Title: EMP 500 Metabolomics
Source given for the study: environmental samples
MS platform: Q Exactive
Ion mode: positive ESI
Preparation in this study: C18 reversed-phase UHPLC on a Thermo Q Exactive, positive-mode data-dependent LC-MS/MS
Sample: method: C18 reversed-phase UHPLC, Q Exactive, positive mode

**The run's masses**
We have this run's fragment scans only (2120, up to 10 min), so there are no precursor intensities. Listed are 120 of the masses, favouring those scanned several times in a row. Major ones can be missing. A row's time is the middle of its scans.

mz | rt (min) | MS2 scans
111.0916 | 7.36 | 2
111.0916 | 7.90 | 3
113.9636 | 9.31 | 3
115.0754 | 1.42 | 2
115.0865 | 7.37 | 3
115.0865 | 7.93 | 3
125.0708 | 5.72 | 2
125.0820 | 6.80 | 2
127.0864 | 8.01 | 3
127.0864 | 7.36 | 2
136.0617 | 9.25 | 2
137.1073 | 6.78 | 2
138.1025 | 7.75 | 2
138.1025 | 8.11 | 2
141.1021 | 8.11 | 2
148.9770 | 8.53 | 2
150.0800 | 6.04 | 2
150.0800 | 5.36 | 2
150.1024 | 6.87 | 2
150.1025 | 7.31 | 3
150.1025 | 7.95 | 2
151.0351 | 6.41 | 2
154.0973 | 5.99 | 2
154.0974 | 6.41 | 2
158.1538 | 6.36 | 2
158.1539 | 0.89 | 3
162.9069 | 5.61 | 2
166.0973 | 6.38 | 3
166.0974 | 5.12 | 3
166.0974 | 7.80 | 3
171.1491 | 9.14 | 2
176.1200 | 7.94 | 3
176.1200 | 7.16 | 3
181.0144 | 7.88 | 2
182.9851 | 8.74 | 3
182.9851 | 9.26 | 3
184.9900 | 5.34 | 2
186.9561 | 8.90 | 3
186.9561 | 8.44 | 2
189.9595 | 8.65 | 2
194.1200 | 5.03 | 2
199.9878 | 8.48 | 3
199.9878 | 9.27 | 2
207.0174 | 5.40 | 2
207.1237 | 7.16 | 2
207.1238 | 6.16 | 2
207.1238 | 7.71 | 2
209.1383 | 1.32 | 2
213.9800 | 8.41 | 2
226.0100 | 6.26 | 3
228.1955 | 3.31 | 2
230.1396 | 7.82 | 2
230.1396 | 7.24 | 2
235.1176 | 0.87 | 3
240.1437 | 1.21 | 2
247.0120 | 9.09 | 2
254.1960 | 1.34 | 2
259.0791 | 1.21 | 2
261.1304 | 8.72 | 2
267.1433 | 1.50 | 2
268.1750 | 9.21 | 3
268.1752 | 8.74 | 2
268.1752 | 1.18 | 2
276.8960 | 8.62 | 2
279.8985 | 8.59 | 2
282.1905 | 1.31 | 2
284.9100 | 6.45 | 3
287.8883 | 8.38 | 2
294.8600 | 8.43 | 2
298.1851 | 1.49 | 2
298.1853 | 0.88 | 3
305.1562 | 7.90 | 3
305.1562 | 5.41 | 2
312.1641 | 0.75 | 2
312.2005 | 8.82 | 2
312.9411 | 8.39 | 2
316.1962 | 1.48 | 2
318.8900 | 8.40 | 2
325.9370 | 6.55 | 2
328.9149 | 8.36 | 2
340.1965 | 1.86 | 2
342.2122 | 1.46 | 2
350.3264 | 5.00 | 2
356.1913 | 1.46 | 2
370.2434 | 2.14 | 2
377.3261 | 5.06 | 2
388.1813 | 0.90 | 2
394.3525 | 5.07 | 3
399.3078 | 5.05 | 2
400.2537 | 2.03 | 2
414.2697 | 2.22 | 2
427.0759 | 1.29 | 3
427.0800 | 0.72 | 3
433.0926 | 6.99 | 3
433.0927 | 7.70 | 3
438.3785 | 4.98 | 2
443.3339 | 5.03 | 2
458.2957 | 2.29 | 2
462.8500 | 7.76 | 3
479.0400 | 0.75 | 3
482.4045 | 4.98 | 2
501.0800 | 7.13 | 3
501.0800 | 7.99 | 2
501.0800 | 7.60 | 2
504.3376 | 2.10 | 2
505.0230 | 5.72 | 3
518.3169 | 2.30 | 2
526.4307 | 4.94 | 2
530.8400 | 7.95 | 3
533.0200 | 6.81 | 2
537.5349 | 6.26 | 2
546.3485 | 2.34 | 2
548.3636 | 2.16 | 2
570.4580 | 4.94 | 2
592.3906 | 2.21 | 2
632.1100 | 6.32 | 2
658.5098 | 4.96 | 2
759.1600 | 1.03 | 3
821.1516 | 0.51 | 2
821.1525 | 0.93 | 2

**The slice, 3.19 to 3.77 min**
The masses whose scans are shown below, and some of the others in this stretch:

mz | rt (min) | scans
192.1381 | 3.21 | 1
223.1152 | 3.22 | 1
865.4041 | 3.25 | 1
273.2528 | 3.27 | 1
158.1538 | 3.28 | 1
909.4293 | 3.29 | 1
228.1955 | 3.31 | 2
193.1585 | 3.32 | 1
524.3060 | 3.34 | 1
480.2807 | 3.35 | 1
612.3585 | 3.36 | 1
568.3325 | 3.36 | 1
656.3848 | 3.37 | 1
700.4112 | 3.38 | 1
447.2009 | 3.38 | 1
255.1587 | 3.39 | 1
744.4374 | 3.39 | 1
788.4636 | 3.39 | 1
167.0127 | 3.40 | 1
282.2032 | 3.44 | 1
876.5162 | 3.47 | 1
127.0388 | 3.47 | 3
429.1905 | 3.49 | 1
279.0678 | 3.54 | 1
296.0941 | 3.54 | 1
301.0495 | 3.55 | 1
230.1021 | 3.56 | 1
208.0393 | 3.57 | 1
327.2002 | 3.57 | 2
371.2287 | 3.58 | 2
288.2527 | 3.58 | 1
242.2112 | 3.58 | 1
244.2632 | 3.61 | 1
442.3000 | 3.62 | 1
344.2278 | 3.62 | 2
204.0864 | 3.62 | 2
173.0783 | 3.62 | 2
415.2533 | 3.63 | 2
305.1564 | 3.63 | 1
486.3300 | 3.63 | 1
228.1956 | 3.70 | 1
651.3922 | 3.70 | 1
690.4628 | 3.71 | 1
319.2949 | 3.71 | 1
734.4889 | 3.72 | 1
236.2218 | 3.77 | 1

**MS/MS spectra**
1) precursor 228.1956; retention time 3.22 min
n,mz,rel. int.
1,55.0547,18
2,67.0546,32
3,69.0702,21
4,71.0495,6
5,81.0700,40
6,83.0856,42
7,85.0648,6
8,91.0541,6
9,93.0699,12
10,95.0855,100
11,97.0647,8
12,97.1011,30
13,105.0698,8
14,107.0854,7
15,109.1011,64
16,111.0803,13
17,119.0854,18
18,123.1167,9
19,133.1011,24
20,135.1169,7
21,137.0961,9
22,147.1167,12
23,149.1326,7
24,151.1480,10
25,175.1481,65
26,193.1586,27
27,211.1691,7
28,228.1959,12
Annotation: The ion is C13H26NO2+. Estimated probability 1.00. Class: Fatty Acyls.
Fragment ions: 228.1959: C13H26NO2+ precursor; 211.1691: C13H23O2+ loss of NH3; 193.1586: C13H21O+ loss of H2O + NH3; 175.1481: C13H19+ loss of 2 H2O + NH3; 151.1480: C11H19+ loss of C2H7NO2; 149.1326: C11H17+; 147.1167: C11H15+; 135.1169: C10H15+; 123.1167: C9H15+ loss of C4H11NO2; 119.0854: C9H11+; 111.0803: C7H11O+ loss of C6H15NO; 109.1011: C8H13+ loss of C5H13NO2; 107.0854: C8H11+; 105.0698: C8H9+; 97.1011: C7H13+ loss of C6H13NO2; 97.0647: C6H9O+ loss of C7H17NO; 95.0855: C7H11+ loss of C6H15NO2; 93.0699: C7H9+; 91.0541: C7H7+; 85.0648: C5H9O+ loss of C8H17NO; 83.0856: C6H11+ loss of C7H15NO2; 81.0700: C6H9+ loss of C7H17NO2; 71.0495: C4H7O+ loss of C9H19NO; 69.0702: C5H9+ loss of C8H17NO2; 67.0546: C5H7+ loss of C8H19NO2; 55.0547: C4H7+ loss of C9H19NO2

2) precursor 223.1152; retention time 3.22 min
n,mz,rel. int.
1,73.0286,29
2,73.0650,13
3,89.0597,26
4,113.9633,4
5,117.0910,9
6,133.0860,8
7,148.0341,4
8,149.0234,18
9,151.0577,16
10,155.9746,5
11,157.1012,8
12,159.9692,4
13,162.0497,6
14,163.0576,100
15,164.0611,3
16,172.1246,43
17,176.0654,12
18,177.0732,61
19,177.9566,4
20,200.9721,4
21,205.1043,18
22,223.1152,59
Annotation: C13H19OS+; most likely C13H18OS as [M+H]+. No structure assigned. Estimated probability 0.89. Class: Thiophenols.
Fragment ions: 223.1152: C13H19OS+ precursor; 205.1043: C13H17S+ loss of H2O; 177.0732: C11H13S+ loss of C2H6O; 176.0654: C11H12S+•; 172.1246: C13H16+•; 163.0576: C10H11S+ loss of C3H8O; 157.1012: C12H13+; 151.0577: C9H11S+ loss of C4H8O; 73.0650: C4H9O+ loss of C9H10S

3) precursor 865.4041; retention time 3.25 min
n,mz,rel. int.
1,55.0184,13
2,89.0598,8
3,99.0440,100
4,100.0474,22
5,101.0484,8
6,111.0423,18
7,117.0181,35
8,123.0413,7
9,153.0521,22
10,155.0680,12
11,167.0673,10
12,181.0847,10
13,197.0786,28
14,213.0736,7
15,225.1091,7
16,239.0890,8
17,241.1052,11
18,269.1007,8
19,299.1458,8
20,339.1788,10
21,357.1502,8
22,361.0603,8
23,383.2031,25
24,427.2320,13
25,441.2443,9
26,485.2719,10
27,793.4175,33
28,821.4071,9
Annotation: Small ions: 99.0440 C5H7O2+, 89.0598 C4H9O2+, 55.0184 C3H3O+. Formula: undetermined. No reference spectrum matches.

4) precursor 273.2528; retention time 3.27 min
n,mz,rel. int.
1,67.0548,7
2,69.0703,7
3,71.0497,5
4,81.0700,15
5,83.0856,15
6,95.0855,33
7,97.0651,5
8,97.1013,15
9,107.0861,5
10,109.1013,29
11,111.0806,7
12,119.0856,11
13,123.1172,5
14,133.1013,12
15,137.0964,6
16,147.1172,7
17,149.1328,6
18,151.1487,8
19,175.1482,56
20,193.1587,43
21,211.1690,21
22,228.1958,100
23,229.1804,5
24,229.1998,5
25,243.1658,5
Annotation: Neutral losses: C2H7N to 228.1958. Small ions: 97.1013 C7H13+, 83.0856 C6H11+, 69.0703 C5H9+, 67.0548 C5H7+. Formula candidates: C15H33N2O2+, score 0.10. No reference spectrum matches.

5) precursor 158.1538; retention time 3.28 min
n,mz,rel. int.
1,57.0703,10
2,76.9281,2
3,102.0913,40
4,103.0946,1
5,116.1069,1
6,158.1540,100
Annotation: C9H20NO+; most likely C9H19NO as [M+H]+. No structure assigned. Estimated probability 0.97.
Fragment ions: 158.1540: C9H20NO+ precursor; 102.0913: C5H12NO+ loss of C4H8; 57.0703: C4H9+ loss of C5H11NO

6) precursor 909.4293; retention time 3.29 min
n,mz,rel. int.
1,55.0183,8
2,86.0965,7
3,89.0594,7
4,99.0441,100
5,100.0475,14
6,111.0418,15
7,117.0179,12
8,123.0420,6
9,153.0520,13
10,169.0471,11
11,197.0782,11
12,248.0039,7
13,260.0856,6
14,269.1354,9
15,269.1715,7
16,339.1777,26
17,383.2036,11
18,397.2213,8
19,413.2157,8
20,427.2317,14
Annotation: Small ions: 99.0441 C5H7O2+, 89.0594 C4H9O2+, 86.0965 C5H12N+, 55.0183 C3H3O+. Formula: undetermined. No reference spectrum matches.

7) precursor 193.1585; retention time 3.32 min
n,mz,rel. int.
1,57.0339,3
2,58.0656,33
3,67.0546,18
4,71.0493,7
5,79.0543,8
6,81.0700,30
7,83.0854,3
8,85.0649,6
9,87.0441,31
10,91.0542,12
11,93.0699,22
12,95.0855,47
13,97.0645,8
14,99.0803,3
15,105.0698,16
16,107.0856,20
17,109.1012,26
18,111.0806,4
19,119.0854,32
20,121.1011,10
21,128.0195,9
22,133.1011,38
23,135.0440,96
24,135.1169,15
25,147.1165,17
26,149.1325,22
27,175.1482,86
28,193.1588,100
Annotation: The ion is C13H21O+. Estimated probability 1.00.
Fragment ions: 193.1588: C13H21O+ precursor; 175.1482: C13H19+ loss of H2O; 149.1325: C11H17+ loss of C2H4O; 147.1165: C11H15+ loss of C2H6O; 135.1169: C10H15+ loss of C3H6O; 121.1011: C9H13+ loss of C4H8O; 119.0854: C9H11+ loss of C4H10O; 109.1012: C8H13+ loss of C5H8O; 107.0856: C8H11+ loss of C5H10O; 105.0698: C8H9+ loss of C5H12O; 97.0645: C6H9O+ loss of C7H12; 95.0855: C7H11+ loss of C6H10O; 93.0699: C7H9+ loss of C6H12O; 91.0542: C7H7+ loss of C6H14O; 85.0649: C5H9O+ loss of C8H12; 81.0700: C6H9+ loss of C7H12O; 79.0543: C6H7+ loss of C7H14O; 71.0493: C4H7O+ loss of C9H14; 67.0546: C5H7+ loss of C8H14O

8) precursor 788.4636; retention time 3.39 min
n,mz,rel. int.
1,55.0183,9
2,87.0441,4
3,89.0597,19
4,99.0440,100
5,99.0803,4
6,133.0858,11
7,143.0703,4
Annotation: C36H70NO17+; most likely C36H66O17 as [M+NH4]+. No structure assigned. Estimated probability 0.95.
Fragment ions: 143.0703: C7H11O3+; 99.0803: C6H11O+; 99.0440: C5H7O2+; 89.0597: C4H9O2+; 55.0183: C3H3O+

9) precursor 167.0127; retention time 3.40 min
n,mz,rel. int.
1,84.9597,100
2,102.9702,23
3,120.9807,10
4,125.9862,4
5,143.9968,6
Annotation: Reads as calcium adduct ion (CaC5H7N2O2+). Estimated probability 0.89.

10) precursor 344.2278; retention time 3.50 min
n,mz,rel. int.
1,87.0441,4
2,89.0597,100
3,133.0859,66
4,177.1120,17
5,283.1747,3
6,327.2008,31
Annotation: C14H30O8, seen as [M+NH4]+; assigned to heptaethylene glycol, OCCOCCOCCOCCOCCOCCOCCO. Estimated probability 0.96. Class: Organooxygen compounds.
Candidates for C14H30O8 [M+NH4]+, with the chance of each: heptaethylene glycol, OCCOCCOCCOCCOCCOCCOCCO (0.96); something else (0.04)
Fragment ions: 327.2008: C14H31O8+ loss of NH3; 177.1120: C8H17O4+ (*CCOCCOCCOCCO); 89.0597: C4H9O2+ (*CCOCCO); 87.0441: C4H7O2+

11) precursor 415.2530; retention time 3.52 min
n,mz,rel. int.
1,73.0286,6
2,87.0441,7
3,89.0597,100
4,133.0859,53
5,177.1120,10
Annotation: Formula C18H38O10, ion [M+H]+. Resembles Nonaethylene glycol (OCCOCCOCCOCCOCCOCCOCCOCCOCCO) but not peak for peak; possibly an isomer. Compound class: Organooxygen compounds.
Fragment ions: 177.1120: C8H17O4+; 89.0597: C4H9O2+; 87.0441: C4H7O2+

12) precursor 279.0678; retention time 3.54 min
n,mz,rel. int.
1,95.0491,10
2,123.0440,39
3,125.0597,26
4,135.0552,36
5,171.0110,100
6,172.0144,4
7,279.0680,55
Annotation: Likely 1-methoxy-4-(4-methoxyphenyl)sulfonylbenzene, COc1ccc(S(=O)(=O)c2ccc(OC)cc2)cc1 (C14H14O4S, [M+H]+). Estimated probability 0.78. Class: Benzene and substituted derivatives.
Candidates for C14H14O4S [M+H]+, with the chance of each: 1-methoxy-4-(4-methoxyphenyl)sulfonylbenzene, COc1ccc(S(=O)(=O)c2ccc(OC)cc2)cc1 (0.78); something else (0.22)
Fragment ions: 279.0680: C14H15O4S+ precursor; 171.0110: C7H7O3S+ (*S(=O)(=O)c1ccc(OC)cc1); 125.0597: C7H9O2+ loss of C7H6O2S; 123.0440: C7H7O2+ loss of C7H8O2S; 95.0491: C6H7O+ loss of C8H8O3S

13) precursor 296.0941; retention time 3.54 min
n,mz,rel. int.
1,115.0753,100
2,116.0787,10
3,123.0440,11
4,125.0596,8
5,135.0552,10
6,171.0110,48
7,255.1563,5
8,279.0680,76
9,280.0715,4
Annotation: Comes out with scan 12, and the two masses fit one molecule, C14H14O4S, as [M+H]+ there and [M+NH4]+ here. The ion is then C14H18NO4S+.
Fragment ions: 279.0680: C14H15O4S+ loss of NH3; 171.0110: C7H7O3S+ loss of C7H11NO; 125.0596: C7H9O2+ loss of C7H9NO2S; 123.0440: C7H7O2+ loss of C7H11NO2S; 115.0753: C6H11O2+ loss of C8H7NO2S

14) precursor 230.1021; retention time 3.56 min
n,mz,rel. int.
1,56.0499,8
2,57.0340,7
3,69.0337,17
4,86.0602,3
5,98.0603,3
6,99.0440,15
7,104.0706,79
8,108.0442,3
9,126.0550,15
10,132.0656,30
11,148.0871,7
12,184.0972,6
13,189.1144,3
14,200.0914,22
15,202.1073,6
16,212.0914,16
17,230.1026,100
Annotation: The ion is C10H16NO5+. Estimated probability 0.99.
Fragment ions: 230.1026: C10H16NO5+ precursor; 212.0914: C10H14NO4+ loss of H2O; 202.1073: C9H16NO4+ loss of CO; 200.0914: C9H14NO4+ loss of CH2O; 184.0972: C9H14NO3+ loss of CH2O2; 132.0656: C5H10NO3+ loss of C5H6O2; 126.0550: C6H8NO2+ loss of C4H8O3; 104.0706: C4H10NO2+ loss of C6H6O3; 99.0440: C5H7O2+ loss of C5H9NO3; 98.0603: C5H8NO+ loss of C5H8O4; 86.0602: C4H8NO+ loss of C6H8O4; 69.0337: C4H5O+ loss of C6H11NO4; 57.0340: C3H5O+ loss of C7H11NO4; 56.0499: C3H6N+ loss of C7H10O5

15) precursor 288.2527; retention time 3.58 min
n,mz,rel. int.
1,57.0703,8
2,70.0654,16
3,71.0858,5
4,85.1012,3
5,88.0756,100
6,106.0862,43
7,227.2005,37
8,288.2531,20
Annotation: Neutral formula C16H33NO3 ([M+H]+); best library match Lauryl diethanolamide, SMILES CCCCCCCCCCCC(=O)N(CCO)CCO. Chain, branch and double-bond positions are not determined. Compound class: Lipids and lipid-like molecules > Fatty Acyls.
Fragment ions: 288.2531: C16H34NO3+ precursor; 227.2005: C14H27O2+ loss of C2H7NO; 106.0862: C4H12NO2+ loss of C12H22O; 88.0756: C4H10NO+; 85.1012: C6H13+; 71.0858: C5H11+; 70.0654: C4H8N+

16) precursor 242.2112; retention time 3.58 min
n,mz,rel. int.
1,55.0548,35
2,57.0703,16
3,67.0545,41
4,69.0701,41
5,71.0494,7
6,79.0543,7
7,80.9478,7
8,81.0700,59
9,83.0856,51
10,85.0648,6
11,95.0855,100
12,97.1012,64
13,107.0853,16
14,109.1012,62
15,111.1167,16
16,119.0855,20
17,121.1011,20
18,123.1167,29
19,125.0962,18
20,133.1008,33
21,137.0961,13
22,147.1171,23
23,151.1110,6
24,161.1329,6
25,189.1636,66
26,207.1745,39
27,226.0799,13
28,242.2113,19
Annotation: The ion is C14H28NO2+. Estimated probability 0.99.
Fragment ions: 242.2113: C14H28NO2+ precursor; 207.1745: C14H23O+ loss of H2O + NH3; 189.1636: C14H21+ loss of 2 H2O + NH3; 161.1329: C12H17+; 147.1171: C11H15+; 125.0962: C8H13O+ loss of C6H15NO; 123.1167: C9H15+ loss of C5H13NO2; 121.1011: C9H13+; 119.0855: C9H11+; 111.1167: C8H15+ loss of C6H13NO2; 109.1012: C8H13+ loss of C6H15NO2; 107.0853: C8H11+; 97.1012: C7H13+ loss of C7H15NO2; 95.0855: C7H11+ loss of C7H17NO2; 85.0648: C5H9O+ loss of C9H19NO; 83.0856: C6H11+ loss of C8H17NO2; 81.0700: C6H9+ loss of C8H19NO2; 79.0543: C6H7+; 71.0494: C4H7O+ loss of C10H21NO; 69.0701: C5H9+ loss of C9H19NO2; 67.0545: C5H7+ loss of C9H21NO2; 57.0703: C4H9+ loss of C10H19NO2; 55.0548: C4H7+ loss of C10H21NO2

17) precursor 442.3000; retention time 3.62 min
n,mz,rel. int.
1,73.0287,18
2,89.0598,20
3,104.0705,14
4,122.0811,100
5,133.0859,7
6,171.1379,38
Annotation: Formula candidates: C20H44NO9+, score 0.79. If C20H44NO9+: assigned product ions: 171.1379 C10H19O2+, 89.0598 C4H9O2+, 73.0287 C3H5O2+. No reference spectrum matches.

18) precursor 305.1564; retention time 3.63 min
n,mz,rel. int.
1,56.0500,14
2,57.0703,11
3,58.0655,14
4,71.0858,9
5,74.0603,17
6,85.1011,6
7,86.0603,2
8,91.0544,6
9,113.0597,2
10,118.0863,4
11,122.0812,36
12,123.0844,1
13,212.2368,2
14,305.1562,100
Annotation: The ion is C12H26NaO7+. Another ion of the same compound would help confirm this.

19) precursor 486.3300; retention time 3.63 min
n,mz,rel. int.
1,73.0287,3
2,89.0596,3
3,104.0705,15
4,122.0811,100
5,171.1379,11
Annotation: Small ions: 122.0811 C4H12NO3+, 104.0705 C4H10NO2+. Formula: undetermined. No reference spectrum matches.

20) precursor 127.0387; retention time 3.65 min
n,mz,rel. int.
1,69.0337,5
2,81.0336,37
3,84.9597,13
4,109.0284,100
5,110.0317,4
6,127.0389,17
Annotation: The ion is C6H7O3+. Estimated probability 1.00.
Fragment ions: 127.0389: C6H7O3+ precursor; 109.0284: C6H5O2+ loss of H2O; 81.0336: C5H5O+ loss of CH2O2; 69.0337: C4H5O+ loss of C2H2O2

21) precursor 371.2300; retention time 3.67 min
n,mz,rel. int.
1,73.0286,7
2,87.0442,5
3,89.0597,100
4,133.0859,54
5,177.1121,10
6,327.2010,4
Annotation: Likely Octaethylene glycol, OCCOCCOCCOCCOCCOCCOCCOCCO or a close isomer (C16H34O9, [M+H]+). Estimated probability 0.77.
Candidates for C16H34O9 [M+H]+, with the chance of each: Octaethylene glycol, OCCOCCOCCOCCOCCOCCOCCOCCO (0.46); something else (0.54)
Fragment ions: 327.2010: C14H31O8+ loss of C2H4O; 177.1121: C8H17O4+ loss of C8H18O5; 89.0597: C4H9O2+; 87.0442: C4H7O2+; 73.0286: C3H5O2+

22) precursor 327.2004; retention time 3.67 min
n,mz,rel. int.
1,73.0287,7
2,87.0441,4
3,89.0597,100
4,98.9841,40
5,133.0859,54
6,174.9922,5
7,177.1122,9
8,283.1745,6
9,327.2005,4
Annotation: Likely heptaethylene glycol, OCCOCCOCCOCCOCCOCCOCCO (C14H30O8, [M+H]+). Estimated probability 0.73. Class: Organooxygen compounds.
Candidates for C14H30O8 [M+H]+, with the chance of each: heptaethylene glycol, OCCOCCOCCOCCOCCOCCOCCO (0.73); something else (0.27)
Fragment ions: 327.2005: C14H31O8+ precursor; 283.1745: C12H27O7+ loss of C2H4O; 177.1122: C8H17O4+ (*CCOCCOCCOCCO); 89.0597: C4H9O2+ (*CCOCCO); 87.0441: C4H7O2+; 73.0287: C3H5O2+

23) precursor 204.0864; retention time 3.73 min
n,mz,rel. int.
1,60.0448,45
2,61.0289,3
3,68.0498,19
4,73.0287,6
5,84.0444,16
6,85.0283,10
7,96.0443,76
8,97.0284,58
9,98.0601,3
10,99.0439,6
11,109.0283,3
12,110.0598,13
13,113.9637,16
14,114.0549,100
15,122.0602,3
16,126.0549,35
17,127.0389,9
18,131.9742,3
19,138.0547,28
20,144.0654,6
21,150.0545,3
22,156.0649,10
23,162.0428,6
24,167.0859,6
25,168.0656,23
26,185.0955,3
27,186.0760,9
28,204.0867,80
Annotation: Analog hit: Glucosamine | NC1C(O)OC(CO)C(O)C1O | [M+H-H2O]+ | delta +42.0106 | +C2H2O. That gives C8H14NO5+. The scaffold is a hypothesis.
Fragment ions: 204.0867: C8H14NO5+ precursor; 186.0760: C8H12NO4+ loss of H2O; 168.0656: C8H10NO3+ loss of 2 H2O; 156.0649: C7H10NO3+ loss of CH4O2; 150.0545: C8H8NO2+ loss of 3 H2O; 144.0654: C6H10NO3+ loss of C2H4O2; 138.0547: C7H8NO2+; 127.0389: C6H7O3+ loss of C2H7NO2; 126.0549: C6H8NO2+ loss of C2H6O3; 122.0602: C7H8NO+; 114.0549: C5H8NO2+ loss of C3H6O3; 110.0598: C6H8NO+ loss of C2H6O4; 109.0283: C6H5O2+; 99.0439: C5H7O2+ loss of C3H7NO3; 98.0601: C5H8NO+ loss of C3H6O4; 97.0284: C5H5O2+ loss of C3H9NO3; 96.0443: C5H6NO+ loss of C3H8O4; 85.0283: C4H5O2+ loss of C4H9NO3; 84.0444: C4H6NO+ loss of C4H8O4; 73.0287: C3H5O2+ loss of C5H9NO3; 68.0498: C4H6N+ loss of C4H8O5; 61.0289: C2H5O2+ loss of C6H9NO3; 60.0448: C2H6NO+ loss of C6H8O4

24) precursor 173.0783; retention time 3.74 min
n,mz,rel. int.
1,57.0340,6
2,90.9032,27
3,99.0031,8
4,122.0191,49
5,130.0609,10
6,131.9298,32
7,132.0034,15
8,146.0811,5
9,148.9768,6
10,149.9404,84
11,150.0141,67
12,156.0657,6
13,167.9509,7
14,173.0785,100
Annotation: Ion formula probably C6H14NaO4+. A better scan would help confirm this. Much of the strong signal is not assigned to this ion.

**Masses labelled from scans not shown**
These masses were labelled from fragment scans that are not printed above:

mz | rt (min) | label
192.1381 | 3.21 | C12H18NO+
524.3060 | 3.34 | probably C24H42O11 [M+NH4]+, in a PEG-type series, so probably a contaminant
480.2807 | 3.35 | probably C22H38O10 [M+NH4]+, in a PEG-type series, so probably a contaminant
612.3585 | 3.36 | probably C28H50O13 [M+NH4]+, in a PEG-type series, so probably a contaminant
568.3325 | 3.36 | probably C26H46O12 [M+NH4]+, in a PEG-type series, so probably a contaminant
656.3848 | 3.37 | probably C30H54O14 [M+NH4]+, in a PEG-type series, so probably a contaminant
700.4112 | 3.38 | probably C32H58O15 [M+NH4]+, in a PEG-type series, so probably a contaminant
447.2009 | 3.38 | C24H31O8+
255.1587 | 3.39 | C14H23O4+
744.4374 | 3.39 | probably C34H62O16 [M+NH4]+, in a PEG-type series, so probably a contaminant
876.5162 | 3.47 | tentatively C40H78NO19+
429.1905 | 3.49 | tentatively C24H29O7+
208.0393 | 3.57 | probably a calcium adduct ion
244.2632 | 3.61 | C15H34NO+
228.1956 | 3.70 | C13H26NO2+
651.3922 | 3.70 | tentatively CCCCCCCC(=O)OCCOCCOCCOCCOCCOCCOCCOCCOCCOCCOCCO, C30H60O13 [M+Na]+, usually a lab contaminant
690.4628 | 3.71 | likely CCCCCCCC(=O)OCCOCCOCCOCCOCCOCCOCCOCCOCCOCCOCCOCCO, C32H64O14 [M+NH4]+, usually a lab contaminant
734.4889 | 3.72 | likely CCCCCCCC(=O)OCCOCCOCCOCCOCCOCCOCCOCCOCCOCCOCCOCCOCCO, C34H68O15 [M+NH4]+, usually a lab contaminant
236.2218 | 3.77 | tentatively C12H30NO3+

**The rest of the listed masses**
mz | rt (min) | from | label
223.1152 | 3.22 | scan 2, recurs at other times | probably C13H18OS [M+H]+ (perhaps background, or a peak's tail)
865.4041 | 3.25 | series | probably a PEG-type polymer or detergent, in a series 44.026 Da apart in neutral mass
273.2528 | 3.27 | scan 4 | unknown
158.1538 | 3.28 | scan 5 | probably C9H19NO [M+H]+
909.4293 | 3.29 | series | probably a PEG-type polymer or detergent, in a series 44.026 Da apart in neutral mass
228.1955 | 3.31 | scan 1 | C13H26NO2+
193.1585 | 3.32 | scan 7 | C13H21O+
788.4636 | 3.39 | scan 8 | probably C36H66O17 [M+NH4]+, in a PEG-type series, so probably a contaminant
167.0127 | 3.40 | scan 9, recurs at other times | probably a calcium adduct ion (perhaps background, or a peak's tail)
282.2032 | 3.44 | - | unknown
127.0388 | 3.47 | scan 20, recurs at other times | C6H7O3+ (perhaps background, or a peak's tail)
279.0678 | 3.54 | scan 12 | likely 1-methoxy-4-(4-methoxyphenyl)sulfonylbenzene, C14H14O4S [M+H]+
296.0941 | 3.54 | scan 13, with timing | probably [M+NH4]+ of the molecule that gives 279.0678 (likely 1-methoxy-4-(4-methoxyphenyl)sulfonylbenzene)
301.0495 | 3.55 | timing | probably [M+Na]+ of the molecule that gives 279.0678 (likely 1-methoxy-4-(4-methoxyphenyl)sulfonylbenzene)
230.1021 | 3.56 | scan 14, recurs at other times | C10H16NO5+ (perhaps background, or a peak's tail)
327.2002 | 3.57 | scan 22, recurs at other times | likely heptaethylene glycol, C14H30O8 [M+H]+, usually a lab contaminant (perhaps background, or a peak's tail)
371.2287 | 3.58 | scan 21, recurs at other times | likely Octaethylene glycol or an isomer, C16H34O9 [M+H]+, usually a lab contaminant (perhaps background, or a peak's tail)
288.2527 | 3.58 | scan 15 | putatively Lauryl diethanolamide or an isomer, C16H33NO3 [M+H]+, usually a lab contaminant
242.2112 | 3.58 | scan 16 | C14H28NO2+
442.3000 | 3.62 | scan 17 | unknown
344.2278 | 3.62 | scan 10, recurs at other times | heptaethylene glycol, C14H30O8 [M+NH4]+, usually a lab contaminant (perhaps background, or a peak's tail)
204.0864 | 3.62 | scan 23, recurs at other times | C8H14NO5+ (perhaps background, or a peak's tail)
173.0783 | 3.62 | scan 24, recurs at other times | tentatively C6H14NaO4+ (the spectrum may be mixed) (perhaps background, or a peak's tail)
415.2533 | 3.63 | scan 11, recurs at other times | tentatively Nonaethylene glycol or an isomer, C18H38O10 [M+H]+, usually a lab contaminant (perhaps background, or a peak's tail)
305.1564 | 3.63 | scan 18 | probably C12H26NaO7+
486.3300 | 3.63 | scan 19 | unknown
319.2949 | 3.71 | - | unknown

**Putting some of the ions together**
- At 3.54 min, 3 masses probably come from one molecule, likely 1-methoxy-4-(4-methoxyphenyl)sulfonylbenzene (C14H14O4S): 279.0678 [M+H]+, 301.0495 [M+Na]+ and 296.0941 [M+NH4]+.